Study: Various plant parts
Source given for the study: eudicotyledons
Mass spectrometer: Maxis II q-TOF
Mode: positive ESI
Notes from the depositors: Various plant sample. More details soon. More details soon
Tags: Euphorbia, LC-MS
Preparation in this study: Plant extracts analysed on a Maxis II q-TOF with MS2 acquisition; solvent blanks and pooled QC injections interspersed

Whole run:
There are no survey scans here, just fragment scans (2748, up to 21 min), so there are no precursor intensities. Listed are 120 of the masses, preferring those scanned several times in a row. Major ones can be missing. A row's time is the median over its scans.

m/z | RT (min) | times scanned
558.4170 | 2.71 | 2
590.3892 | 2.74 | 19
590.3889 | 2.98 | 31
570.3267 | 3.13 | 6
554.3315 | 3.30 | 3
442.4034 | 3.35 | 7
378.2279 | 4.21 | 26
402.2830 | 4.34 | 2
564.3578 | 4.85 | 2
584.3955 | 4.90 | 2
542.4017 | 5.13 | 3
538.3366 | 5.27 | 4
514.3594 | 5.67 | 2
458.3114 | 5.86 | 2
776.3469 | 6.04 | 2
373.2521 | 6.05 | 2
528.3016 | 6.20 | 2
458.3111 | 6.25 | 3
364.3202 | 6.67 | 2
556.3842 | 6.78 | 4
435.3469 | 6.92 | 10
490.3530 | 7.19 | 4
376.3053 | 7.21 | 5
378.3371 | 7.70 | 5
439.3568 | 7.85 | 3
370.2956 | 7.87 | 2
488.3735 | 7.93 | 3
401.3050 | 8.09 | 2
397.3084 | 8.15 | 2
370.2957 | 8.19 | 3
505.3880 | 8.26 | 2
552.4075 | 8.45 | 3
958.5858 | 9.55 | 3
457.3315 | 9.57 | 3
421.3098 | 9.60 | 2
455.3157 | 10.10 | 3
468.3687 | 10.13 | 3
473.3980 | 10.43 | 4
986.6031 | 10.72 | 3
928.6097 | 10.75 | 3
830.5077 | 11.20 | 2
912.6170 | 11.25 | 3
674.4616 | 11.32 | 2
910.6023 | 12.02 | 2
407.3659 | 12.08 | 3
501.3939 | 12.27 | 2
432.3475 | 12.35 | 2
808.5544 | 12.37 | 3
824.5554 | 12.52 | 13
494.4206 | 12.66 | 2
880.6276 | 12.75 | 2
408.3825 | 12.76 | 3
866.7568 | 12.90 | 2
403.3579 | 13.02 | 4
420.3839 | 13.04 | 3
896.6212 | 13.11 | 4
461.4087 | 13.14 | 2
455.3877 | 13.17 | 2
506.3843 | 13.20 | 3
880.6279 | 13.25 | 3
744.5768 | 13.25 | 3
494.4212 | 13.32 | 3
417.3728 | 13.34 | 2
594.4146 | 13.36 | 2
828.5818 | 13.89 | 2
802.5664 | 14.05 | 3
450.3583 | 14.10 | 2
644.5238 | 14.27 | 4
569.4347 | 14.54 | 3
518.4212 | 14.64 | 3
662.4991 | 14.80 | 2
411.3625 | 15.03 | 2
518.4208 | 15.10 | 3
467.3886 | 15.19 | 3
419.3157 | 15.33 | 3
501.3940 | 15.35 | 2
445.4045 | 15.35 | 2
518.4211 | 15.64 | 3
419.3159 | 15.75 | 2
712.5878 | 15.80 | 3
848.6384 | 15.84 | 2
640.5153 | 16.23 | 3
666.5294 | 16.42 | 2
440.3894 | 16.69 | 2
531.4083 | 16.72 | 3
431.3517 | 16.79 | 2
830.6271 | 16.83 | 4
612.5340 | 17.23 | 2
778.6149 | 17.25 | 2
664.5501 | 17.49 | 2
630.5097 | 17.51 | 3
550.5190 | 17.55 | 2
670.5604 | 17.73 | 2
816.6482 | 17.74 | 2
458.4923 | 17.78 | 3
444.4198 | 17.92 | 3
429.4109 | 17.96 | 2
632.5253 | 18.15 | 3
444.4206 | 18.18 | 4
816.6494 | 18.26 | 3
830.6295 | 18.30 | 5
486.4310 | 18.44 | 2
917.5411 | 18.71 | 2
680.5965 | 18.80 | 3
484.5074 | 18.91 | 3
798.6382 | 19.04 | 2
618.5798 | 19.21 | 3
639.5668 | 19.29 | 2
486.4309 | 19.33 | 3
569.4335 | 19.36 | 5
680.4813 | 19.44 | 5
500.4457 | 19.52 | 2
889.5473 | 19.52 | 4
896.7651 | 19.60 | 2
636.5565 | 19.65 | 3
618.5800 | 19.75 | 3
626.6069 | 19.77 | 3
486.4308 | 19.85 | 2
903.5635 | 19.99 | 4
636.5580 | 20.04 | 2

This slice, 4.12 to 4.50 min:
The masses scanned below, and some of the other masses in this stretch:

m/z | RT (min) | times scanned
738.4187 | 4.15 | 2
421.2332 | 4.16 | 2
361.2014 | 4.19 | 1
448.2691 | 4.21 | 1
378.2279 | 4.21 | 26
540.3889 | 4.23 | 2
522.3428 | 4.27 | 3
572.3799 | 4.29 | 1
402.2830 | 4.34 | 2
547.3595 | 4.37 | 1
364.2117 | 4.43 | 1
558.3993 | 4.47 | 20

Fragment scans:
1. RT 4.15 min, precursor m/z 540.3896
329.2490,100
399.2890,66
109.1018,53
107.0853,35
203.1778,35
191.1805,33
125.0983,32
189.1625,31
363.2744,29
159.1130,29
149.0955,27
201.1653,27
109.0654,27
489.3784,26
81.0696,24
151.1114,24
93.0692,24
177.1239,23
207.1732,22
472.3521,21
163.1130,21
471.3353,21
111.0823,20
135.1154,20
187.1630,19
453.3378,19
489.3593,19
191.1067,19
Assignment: Best ion formula, uncertain: C30H54NO7+.

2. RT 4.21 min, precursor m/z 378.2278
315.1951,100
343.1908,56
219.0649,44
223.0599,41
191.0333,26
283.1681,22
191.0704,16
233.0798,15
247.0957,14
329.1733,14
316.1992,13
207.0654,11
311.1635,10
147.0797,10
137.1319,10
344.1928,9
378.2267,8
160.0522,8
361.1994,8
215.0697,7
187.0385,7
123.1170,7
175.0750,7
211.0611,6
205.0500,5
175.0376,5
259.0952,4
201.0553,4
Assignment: Likely formula C21H28O5 ([M+NH4]+, ion C21H32NO5+). (p = 0.91).
Annotated peaks: 378.2267 = C21H32NO5+ (precursor); 361.1994 = C21H29O5+ (loss of NH3); 343.1908 = C21H27O4+ (loss of H2O + NH3); 329.1733 = C20H25O4+; 315.1951 = C20H27O3+ (loss of CH5NO2); 311.1635 = C20H23O3+; 283.1681 = C19H23O2+; 247.0957 = C14H15O4+; 233.0798 = C13H13O4+; 223.0599 = C11H11O5+; 219.0649 = C12H11O4+; 207.0654 = C11H11O4+; 205.0500 = C11H9O4+; 191.0704 = C11H11O3+; 191.0333 = C10H7O4+; 187.0385 = C11H7O3+; 175.0750 = C11H11O2+; 147.0797 = C10H11O+; 137.1319 = C10H17+

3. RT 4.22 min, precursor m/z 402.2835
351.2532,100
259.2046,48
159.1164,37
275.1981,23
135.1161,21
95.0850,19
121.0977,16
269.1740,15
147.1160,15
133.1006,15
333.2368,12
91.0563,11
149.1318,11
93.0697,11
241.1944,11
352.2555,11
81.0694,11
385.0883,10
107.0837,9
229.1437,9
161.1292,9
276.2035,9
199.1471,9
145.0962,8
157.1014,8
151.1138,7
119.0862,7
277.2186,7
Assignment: Likely formula C21H36O6 ([M+NH4]+, ion C21H40NO6+). (p = 0.96).
Annotated peaks: 269.1740 = C15H25O4+; 259.2046 = C18H27O+; 241.1944 = C18H25+; 229.1437 = C12H21O4+; 199.1471 = C15H19+; 157.1014 = C12H13+; 119.0862 = C9H11+; 95.0850 = C7H11+; 93.0697 = C7H9+; 81.0694 = C6H9+

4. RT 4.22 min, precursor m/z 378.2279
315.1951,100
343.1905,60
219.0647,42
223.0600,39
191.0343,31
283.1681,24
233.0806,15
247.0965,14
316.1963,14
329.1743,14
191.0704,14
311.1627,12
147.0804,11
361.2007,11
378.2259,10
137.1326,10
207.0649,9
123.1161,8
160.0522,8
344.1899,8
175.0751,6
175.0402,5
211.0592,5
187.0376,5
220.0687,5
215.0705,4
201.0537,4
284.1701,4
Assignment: Likely formula C21H28O5 ([M+NH4]+, ion C21H32NO5+). (p = 0.91).
Annotated peaks: 378.2259 = C21H32NO5+ (precursor); 361.2007 = C21H29O5+ (loss of NH3); 343.1905 = C21H27O4+ (loss of H2O + NH3); 329.1743 = C20H25O4+; 315.1951 = C20H27O3+ (loss of CH5NO2); 311.1627 = C20H23O3+; 283.1681 = C19H23O2+; 247.0965 = C14H15O4+; 233.0806 = C13H13O4+; 223.0600 = C11H11O5+; 219.0647 = C12H11O4+; 211.0592 = C10H11O5+; 207.0649 = C11H11O4+; 191.0704 = C11H11O3+; 191.0343 = C10H7O4+; 175.0751 = C11H11O2+; 147.0804 = C10H11O+; 137.1326 = C10H17+

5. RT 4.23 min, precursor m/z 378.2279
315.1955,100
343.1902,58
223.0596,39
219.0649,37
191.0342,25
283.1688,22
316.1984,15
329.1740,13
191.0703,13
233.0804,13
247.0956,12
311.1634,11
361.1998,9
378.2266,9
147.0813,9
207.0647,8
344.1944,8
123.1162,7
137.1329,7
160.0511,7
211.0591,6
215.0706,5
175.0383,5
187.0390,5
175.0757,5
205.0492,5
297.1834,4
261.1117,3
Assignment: Likely formula C21H28O5 ([M+NH4]+, ion C21H32NO5+). (p = 0.91).
Annotated peaks: 378.2266 = C21H32NO5+ (precursor); 361.1998 = C21H29O5+ (loss of NH3); 343.1902 = C21H27O4+ (loss of H2O + NH3); 329.1740 = C20H25O4+; 315.1955 = C20H27O3+ (loss of CH5NO2); 311.1634 = C20H23O3+; 283.1688 = C19H23O2+; 247.0956 = C14H15O4+; 233.0804 = C13H13O4+; 223.0596 = C11H11O5+; 219.0649 = C12H11O4+; 211.0591 = C10H11O5+; 207.0647 = C11H11O4+; 205.0492 = C11H9O4+; 191.0703 = C11H11O3+; 191.0342 = C10H7O4+; 187.0390 = C11H7O3+; 175.0757 = C11H11O2+; 175.0383 = C10H7O3+; 147.0813 = C10H11O+; 137.1329 = C10H17+

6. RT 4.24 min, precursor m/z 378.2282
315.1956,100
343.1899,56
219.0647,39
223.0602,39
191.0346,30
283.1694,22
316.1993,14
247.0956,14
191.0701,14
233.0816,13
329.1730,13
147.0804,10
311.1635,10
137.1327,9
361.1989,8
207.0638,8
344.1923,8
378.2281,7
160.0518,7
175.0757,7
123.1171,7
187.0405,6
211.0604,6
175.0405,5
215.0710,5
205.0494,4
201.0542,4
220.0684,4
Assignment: Likely formula C21H28O5 ([M+NH4]+, ion C21H32NO5+). (p = 0.91).
Annotated peaks: 378.2281 = C21H32NO5+ (precursor); 343.1899 = C21H27O4+ (loss of H2O + NH3); 315.1956 = C20H27O3+ (loss of CH5NO2); 311.1635 = C20H23O3+; 283.1694 = C19H23O2+; 247.0956 = C14H15O4+; 233.0816 = C13H13O4+; 223.0602 = C11H11O5+; 219.0647 = C12H11O4+; 211.0604 = C10H11O5+; 205.0494 = C11H9O4+; 191.0701 = C11H11O3+; 191.0346 = C10H7O4+; 175.0757 = C11H11O2+; 147.0804 = C10H11O+; 137.1327 = C10H17+

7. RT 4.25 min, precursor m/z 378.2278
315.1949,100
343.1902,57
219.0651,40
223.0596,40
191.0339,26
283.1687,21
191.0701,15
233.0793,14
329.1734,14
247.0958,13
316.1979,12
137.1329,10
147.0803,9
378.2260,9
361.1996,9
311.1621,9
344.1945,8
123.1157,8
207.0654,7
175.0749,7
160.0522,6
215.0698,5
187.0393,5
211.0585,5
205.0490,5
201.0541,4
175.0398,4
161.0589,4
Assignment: Likely formula C21H28O5 ([M+NH4]+, ion C21H32NO5+). (p = 0.91).
Annotated peaks: 378.2260 = C21H32NO5+ (precursor); 361.1996 = C21H29O5+ (loss of NH3); 343.1902 = C21H27O4+ (loss of H2O + NH3); 329.1734 = C20H25O4+; 315.1949 = C20H27O3+ (loss of CH5NO2); 283.1687 = C19H23O2+; 247.0958 = C14H15O4+; 223.0596 = C11H11O5+; 219.0651 = C12H11O4+; 207.0654 = C11H11O4+; 205.0490 = C11H9O4+; 201.0541 = C12H9O3+; 191.0701 = C11H11O3+; 191.0339 = C10H7O4+; 187.0393 = C11H7O3+; 175.0749 = C11H11O2+; 147.0803 = C10H11O+; 137.1329 = C10H17+

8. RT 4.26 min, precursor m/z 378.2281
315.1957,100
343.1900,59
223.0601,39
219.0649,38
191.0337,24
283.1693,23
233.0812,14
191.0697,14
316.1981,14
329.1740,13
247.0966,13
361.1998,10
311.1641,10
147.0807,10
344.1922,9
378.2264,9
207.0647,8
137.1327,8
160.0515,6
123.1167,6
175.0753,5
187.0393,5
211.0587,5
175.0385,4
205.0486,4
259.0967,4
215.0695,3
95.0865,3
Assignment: Likely formula C21H28O5 ([M+NH4]+, ion C21H32NO5+). (p = 0.91).
Annotated peaks: 378.2264 = C21H32NO5+ (precursor); 361.1998 = C21H29O5+ (loss of NH3); 343.1900 = C21H27O4+ (loss of H2O + NH3); 329.1740 = C20H25O4+; 315.1957 = C20H27O3+ (loss of CH5NO2); 311.1641 = C20H23O3+; 283.1693 = C19H23O2+; 247.0966 = C14H15O4+; 233.0812 = C13H13O4+; 223.0601 = C11H11O5+; 219.0649 = C12H11O4+; 207.0647 = C11H11O4+; 205.0486 = C11H9O4+; 191.0697 = C11H11O3+; 191.0337 = C10H7O4+; 187.0393 = C11H7O3+; 175.0753 = C11H11O2+; 175.0385 = C10H7O3+; 147.0807 = C10H11O+; 137.1327 = C10H17+

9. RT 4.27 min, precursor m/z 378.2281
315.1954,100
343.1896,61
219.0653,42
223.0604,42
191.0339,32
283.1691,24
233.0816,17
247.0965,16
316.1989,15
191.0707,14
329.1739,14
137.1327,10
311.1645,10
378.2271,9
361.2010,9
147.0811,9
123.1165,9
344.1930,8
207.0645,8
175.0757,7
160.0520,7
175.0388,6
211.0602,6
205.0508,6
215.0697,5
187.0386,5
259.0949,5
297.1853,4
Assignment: Likely formula C21H28O5 ([M+NH4]+, ion C21H32NO5+). (p = 0.91).
Annotated peaks: 378.2271 = C21H32NO5+ (precursor); 361.2010 = C21H29O5+ (loss of NH3); 343.1896 = C21H27O4+ (loss of H2O + NH3); 329.1739 = C20H25O4+; 315.1954 = C20H27O3+ (loss of CH5NO2); 311.1645 = C20H23O3+; 283.1691 = C19H23O2+; 247.0965 = C14H15O4+; 233.0816 = C13H13O4+; 223.0604 = C11H11O5+; 219.0653 = C12H11O4+; 211.0602 = C10H11O5+; 207.0645 = C11H11O4+; 191.0707 = C11H11O3+; 191.0339 = C10H7O4+; 187.0386 = C11H7O3+; 175.0757 = C11H11O2+; 175.0388 = C10H7O3+; 147.0811 = C10H11O+; 137.1327 = C10H17+

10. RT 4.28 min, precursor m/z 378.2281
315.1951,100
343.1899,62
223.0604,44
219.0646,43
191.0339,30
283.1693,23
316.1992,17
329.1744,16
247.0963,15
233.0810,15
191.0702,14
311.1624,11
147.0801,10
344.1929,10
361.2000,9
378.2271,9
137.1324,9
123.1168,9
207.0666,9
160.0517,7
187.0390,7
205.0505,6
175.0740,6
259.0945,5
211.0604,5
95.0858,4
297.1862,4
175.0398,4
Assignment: Likely formula C21H28O5 ([M+NH4]+, ion C21H32NO5+). (p = 0.91).
Annotated peaks: 378.2271 = C21H32NO5+ (precursor); 361.2000 = C21H29O5+ (loss of NH3); 343.1899 = C21H27O4+ (loss of H2O + NH3); 329.1744 = C20H25O4+; 315.1951 = C20H27O3+ (loss of CH5NO2); 283.1693 = C19H23O2+; 247.0963 = C14H15O4+; 233.0810 = C13H13O4+; 223.0604 = C11H11O5+; 219.0646 = C12H11O4+; 211.0604 = C10H11O5+; 191.0702 = C11H11O3+; 191.0339 = C10H7O4+; 187.0390 = C11H7O3+; 175.0398 = C10H7O3+; 147.0801 = C10H11O+; 137.1324 = C10H17+; 95.0858 = C7H11+

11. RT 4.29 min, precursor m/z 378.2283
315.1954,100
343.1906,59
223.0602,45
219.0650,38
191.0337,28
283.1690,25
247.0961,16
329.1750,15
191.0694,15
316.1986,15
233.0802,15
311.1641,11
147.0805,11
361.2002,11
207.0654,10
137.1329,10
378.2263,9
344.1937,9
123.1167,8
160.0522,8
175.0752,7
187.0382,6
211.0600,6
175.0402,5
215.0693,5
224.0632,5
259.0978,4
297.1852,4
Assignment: Likely formula C21H28O5 ([M+NH4]+, ion C21H32NO5+). (p = 0.91).
Annotated peaks: 378.2263 = C21H32NO5+ (precursor); 361.2002 = C21H29O5+ (loss of NH3); 343.1906 = C21H27O4+ (loss of H2O + NH3); 329.1750 = C20H25O4+; 315.1954 = C20H27O3+ (loss of CH5NO2); 311.1641 = C20H23O3+; 283.1690 = C19H23O2+; 247.0961 = C14H15O4+; 233.0802 = C13H13O4+; 223.0602 = C11H11O5+; 219.0650 = C12H11O4+; 211.0600 = C10H11O5+; 207.0654 = C11H11O4+; 191.0694 = C11H11O3+; 191.0337 = C10H7O4+; 187.0382 = C11H7O3+; 175.0752 = C11H11O2+; 147.0805 = C10H11O+; 137.1329 = C10H17+

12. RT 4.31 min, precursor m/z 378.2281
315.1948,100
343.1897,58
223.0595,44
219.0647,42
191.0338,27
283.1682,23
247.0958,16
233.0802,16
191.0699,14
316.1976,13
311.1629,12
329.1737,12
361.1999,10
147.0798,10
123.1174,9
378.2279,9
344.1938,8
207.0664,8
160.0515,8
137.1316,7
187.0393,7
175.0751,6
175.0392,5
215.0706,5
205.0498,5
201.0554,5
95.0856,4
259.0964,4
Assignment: Likely formula C21H28O5 ([M+NH4]+, ion C21H32NO5+). (p = 0.91).
Annotated peaks: 378.2279 = C21H32NO5+ (precursor); 361.1999 = C21H29O5+ (loss of NH3); 343.1897 = C21H27O4+ (loss of H2O + NH3); 329.1737 = C20H25O4+; 315.1948 = C20H27O3+ (loss of CH5NO2); 311.1629 = C20H23O3+; 283.1682 = C19H23O2+; 247.0958 = C14H15O4+; 233.0802 = C13H13O4+; 223.0595 = C11H11O5+; 219.0647 = C12H11O4+; 205.0498 = C11H9O4+; 201.0554 = C12H9O3+; 191.0699 = C11H11O3+; 191.0338 = C10H7O4+; 187.0393 = C11H7O3+; 175.0751 = C11H11O2+; 175.0392 = C10H7O3+; 147.0798 = C10H11O+; 137.1316 = C10H17+; 95.0856 = C7H11+

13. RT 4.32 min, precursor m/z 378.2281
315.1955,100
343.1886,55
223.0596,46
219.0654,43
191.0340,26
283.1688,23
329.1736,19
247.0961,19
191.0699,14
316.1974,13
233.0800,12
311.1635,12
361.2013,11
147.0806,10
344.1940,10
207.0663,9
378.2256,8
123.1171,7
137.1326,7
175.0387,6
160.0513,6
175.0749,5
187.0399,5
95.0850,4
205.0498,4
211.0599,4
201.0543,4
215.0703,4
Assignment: Likely formula C21H28O5 ([M+NH4]+, ion C21H32NO5+). (p = 0.91).
Annotated peaks: 378.2256 = C21H32NO5+ (precursor); 361.2013 = C21H29O5+ (loss of NH3); 329.1736 = C20H25O4+; 315.1955 = C20H27O3+ (loss of CH5NO2); 311.1635 = C20H23O3+; 283.1688 = C19H23O2+; 247.0961 = C14H15O4+; 233.0800 = C13H13O4+; 223.0596 = C11H11O5+; 219.0654 = C12H11O4+; 211.0599 = C10H11O5+; 205.0498 = C11H9O4+; 201.0543 = C12H9O3+; 191.0699 = C11H11O3+; 191.0340 = C10H7O4+; 187.0399 = C11H7O3+; 175.0749 = C11H11O2+; 175.0387 = C10H7O3+; 147.0806 = C10H11O+; 137.1326 = C10H17+; 95.0850 = C7H11+

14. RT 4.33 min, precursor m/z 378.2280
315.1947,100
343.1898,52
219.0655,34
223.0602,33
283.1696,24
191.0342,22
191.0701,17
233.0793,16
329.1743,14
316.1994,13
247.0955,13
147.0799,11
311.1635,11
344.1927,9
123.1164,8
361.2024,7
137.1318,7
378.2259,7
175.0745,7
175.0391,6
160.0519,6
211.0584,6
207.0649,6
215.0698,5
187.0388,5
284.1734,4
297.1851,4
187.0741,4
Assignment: Likely formula C21H28O5 ([M+NH4]+, ion C21H32NO5+). (p = 0.91).
Annotated peaks: 378.2259 = C21H32NO5+ (precursor); 361.2024 = C21H29O5+ (loss of NH3); 343.1898 = C21H27O4+ (loss of H2O + NH3); 329.1743 = C20H25O4+; 315.1947 = C20H27O3+ (loss of CH5NO2); 311.1635 = C20H23O3+; 297.1851 = C20H25O2+; 283.1696 = C19H23O2+; 247.0955 = C14H15O4+; 223.0602 = C11H11O5+; 219.0655 = C12H11O4+; 207.0649 = C11H11O4+; 191.0701 = C11H11O3+; 191.0342 = C10H7O4+; 187.0388 = C11H7O3+; 175.0745 = C11H11O2+; 175.0391 = C10H7O3+; 147.0799 = C10H11O+; 137.1318 = C10H17+

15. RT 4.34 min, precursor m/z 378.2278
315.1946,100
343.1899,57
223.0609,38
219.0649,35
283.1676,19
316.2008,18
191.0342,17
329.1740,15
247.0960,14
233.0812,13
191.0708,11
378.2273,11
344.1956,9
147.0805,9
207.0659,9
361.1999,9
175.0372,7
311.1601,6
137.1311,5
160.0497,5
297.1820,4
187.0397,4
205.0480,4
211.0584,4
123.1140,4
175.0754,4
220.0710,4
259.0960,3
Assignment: Likely formula C21H28O5 ([M+NH4]+, ion C21H32NO5+). (p = 0.91).
Annotated peaks: 378.2273 = C21H32NO5+ (precursor); 361.1999 = C21H29O5+ (loss of NH3); 343.1899 = C21H27O4+ (loss of H2O + NH3); 329.1740 = C20H25O4+; 315.1946 = C20H27O3+ (loss of CH5NO2); 247.0960 = C14H15O4+; 233.0812 = C13H13O4+; 223.0609 = C11H11O5+; 219.0649 = C12H11O4+; 207.0659 = C11H11O4+; 191.0708 = C11H11O3+; 191.0342 = C10H7O4+; 187.0397 = C11H7O3+; 147.0805 = C10H11O+

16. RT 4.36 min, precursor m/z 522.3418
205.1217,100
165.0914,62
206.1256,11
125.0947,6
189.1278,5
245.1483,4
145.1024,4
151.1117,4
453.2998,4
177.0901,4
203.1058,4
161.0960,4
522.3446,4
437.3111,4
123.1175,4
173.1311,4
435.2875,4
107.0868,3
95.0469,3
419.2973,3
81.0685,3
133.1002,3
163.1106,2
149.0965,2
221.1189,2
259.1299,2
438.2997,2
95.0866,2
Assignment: Best ion formula, uncertain: C29H48NO7+. (p = 0.51).
Annotated peaks: 522.3446 = C29H48NO7+ (precursor); 205.1217 = C13H17O2+; 189.1278 = C13H17O+; 165.0914 = C10H13O2+; 151.1117 = C10H15O+

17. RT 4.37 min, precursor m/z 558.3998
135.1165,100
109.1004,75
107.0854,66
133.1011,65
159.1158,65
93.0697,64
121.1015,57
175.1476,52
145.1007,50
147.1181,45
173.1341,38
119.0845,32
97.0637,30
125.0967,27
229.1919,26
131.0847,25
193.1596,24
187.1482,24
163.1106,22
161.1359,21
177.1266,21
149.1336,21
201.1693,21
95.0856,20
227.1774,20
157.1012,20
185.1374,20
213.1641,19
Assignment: Likely formula C30H52O8 ([M+NH4]+, ion C30H56NO8+). (p = 0.95).
Annotated peaks: 213.1641 = C16H21+; 193.1596 = C13H21O+; 187.1482 = C14H19+; 177.1266 = C12H17O+; 157.1012 = C12H13+; 145.1007 = C11H13+; 131.0847 = C10H11+; 125.0967 = C8H13O+; 119.0845 = C9H11+; 109.1004 = C8H13+; 107.0854 = C8H11+; 95.0856 = C7H11+; 93.0697 = C7H9+

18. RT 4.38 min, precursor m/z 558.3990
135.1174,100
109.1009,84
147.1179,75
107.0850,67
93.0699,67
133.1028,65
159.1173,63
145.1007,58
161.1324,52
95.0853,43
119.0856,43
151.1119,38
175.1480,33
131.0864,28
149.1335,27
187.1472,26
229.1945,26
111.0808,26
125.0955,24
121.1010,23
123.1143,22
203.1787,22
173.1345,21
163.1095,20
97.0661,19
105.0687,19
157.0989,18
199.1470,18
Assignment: Likely formula C30H52O8 ([M+NH4]+, ion C30H56NO8+). (p = 0.95).
Annotated peaks: 229.1945 = C17H25+; 187.1472 = C14H19+; 151.1119 = C10H15O+; 145.1007 = C11H13+; 131.0864 = C10H11+; 125.0955 = C8H13O+; 119.0856 = C9H11+; 111.0808 = C7H11O+; 109.1009 = C8H13+; 107.0850 = C8H11+; 95.0853 = C7H11+; 93.0699 = C7H9+

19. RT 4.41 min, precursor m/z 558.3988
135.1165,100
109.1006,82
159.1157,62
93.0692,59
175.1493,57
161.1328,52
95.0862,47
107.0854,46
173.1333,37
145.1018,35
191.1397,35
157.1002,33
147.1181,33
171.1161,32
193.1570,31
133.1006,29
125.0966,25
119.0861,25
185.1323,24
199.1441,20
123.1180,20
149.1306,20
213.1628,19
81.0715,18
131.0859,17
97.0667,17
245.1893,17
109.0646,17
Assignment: Likely formula C30H52O8 ([M+NH4]+, ion C30H56NO8+). (p = 0.95).
Annotated peaks: 245.1893 = C17H25O+; 213.1628 = C16H21+; 185.1323 = C14H17+; 173.1333 = C13H17+; 171.1161 = C13H15+; 157.1002 = C12H13+; 145.1018 = C11H13+; 131.0859 = C10H11+; 125.0966 = C8H13O+; 119.0861 = C9H11+; 109.1006 = C8H13+; 109.0646 = C7H9O+; 107.0854 = C8H11+; 95.0862 = C7H11+; 93.0692 = C7H9+

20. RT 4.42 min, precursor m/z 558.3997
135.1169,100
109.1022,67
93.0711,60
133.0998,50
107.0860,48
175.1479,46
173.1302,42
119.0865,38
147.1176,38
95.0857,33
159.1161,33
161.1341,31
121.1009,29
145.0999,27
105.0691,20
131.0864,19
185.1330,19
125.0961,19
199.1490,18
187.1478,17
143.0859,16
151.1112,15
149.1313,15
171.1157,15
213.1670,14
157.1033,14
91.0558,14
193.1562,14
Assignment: Likely formula C30H52O8 ([M+NH4]+, ion C30H56NO8+). (p = 0.95).
Annotated peaks: 199.1490 = C15H19+; 187.1478 = C14H19+; 185.1330 = C14H17+; 151.1112 = C10H15O+; 143.0859 = C11H11+; 131.0864 = C10H11+; 125.0961 = C8H13O+; 119.0865 = C9H11+; 107.0860 = C8H11+; 105.0691 = C8H9+; 95.0857 = C7H11+

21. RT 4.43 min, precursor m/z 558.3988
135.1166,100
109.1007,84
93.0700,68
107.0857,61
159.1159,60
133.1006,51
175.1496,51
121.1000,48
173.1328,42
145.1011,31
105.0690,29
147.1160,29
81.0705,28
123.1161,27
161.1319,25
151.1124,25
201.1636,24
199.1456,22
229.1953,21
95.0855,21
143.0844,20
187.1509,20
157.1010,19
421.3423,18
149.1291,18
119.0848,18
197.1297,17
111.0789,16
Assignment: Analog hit: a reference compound | C=C1C(OC2OC(CO)C(O)C(O)C2O)CC2C(C)(C)C(O)CCC2(C)C1CCC(C)=CCO | [M+NH4]+ | delta +56.0626 | +C4H8. So [M+NH4]+ of C30H52O8. The link is tentative.
Annotated peaks: 229.1953 = C17H25+; 201.1636 = C15H21+; 173.1328 = C13H17+; 157.1010 = C12H13+; 145.1011 = C11H13+; 119.0848 = C9H11+; 109.1007 = C8H13+; 107.0857 = C8H11+; 105.0690 = C8H9+; 95.0855 = C7H11+; 93.0700 = C7H9+; 81.0705 = C6H9+

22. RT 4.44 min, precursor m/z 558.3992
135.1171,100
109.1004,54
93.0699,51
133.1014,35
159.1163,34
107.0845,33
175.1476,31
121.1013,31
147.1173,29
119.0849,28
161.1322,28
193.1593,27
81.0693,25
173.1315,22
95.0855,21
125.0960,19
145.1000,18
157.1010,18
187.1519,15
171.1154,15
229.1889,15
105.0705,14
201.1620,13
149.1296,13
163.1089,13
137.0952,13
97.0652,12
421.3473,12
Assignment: Likely formula C30H52O8 ([M+NH4]+, ion C30H56NO8+). (p = 0.95).
Annotated peaks: 193.1593 = C13H21O+; 173.1315 = C13H17+; 157.1010 = C12H13+; 137.0952 = C9H13O+; 125.0960 = C8H13O+; 119.0849 = C9H11+; 109.1004 = C8H13+; 107.0845 = C8H11+; 105.0705 = C8H9+; 97.0652 = C6H9O+; 95.0855 = C7H11+; 93.0699 = C7H9+; 81.0693 = C6H9+

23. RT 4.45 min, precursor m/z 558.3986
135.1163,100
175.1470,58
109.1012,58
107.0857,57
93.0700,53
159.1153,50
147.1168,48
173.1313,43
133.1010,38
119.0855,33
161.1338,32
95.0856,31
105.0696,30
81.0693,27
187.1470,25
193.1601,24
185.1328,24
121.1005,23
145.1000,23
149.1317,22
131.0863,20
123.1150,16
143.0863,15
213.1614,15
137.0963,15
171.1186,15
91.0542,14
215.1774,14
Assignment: Likely formula C30H52O8 ([M+NH4]+, ion C30H56NO8+). (p = 0.96).
Annotated peaks: 185.1328 = C14H17+; 143.0863 = C11H11+; 137.0963 = C9H13O+; 131.0863 = C10H11+; 119.0855 = C9H11+; 109.1012 = C8H13+; 107.0857 = C8H11+; 105.0696 = C8H9+; 95.0856 = C7H11+; 93.0700 = C7H9+; 91.0542 = C7H7+; 81.0693 = C6H9+

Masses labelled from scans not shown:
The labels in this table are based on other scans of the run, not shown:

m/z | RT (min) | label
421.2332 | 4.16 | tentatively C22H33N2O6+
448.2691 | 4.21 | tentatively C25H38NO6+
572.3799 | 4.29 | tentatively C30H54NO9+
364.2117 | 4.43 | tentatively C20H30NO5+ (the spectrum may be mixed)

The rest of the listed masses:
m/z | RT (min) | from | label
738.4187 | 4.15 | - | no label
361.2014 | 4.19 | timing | probably [M+H]+ of the molecule that gives 378.2279 (C21H28O5)
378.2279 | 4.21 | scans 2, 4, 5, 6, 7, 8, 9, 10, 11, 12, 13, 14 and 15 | probably C21H28O5 [M+NH4]+
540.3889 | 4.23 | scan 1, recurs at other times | tentatively C30H54NO7+ (perhaps background, or a peak's tail)
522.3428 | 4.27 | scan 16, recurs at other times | tentatively C29H48NO7+ (perhaps background, or a peak's tail)
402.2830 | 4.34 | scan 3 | probably C21H36O6 [M+NH4]+
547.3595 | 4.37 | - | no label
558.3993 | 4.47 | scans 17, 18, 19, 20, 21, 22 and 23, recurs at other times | probably C30H52O8 [M+NH4]+ (perhaps background, or a peak's tail)

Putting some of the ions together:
- At 4.21 min, 2 masses probably come from one molecule, C21H28O5: 378.2279 [M+NH4]+ and 361.2014 [M+H]+.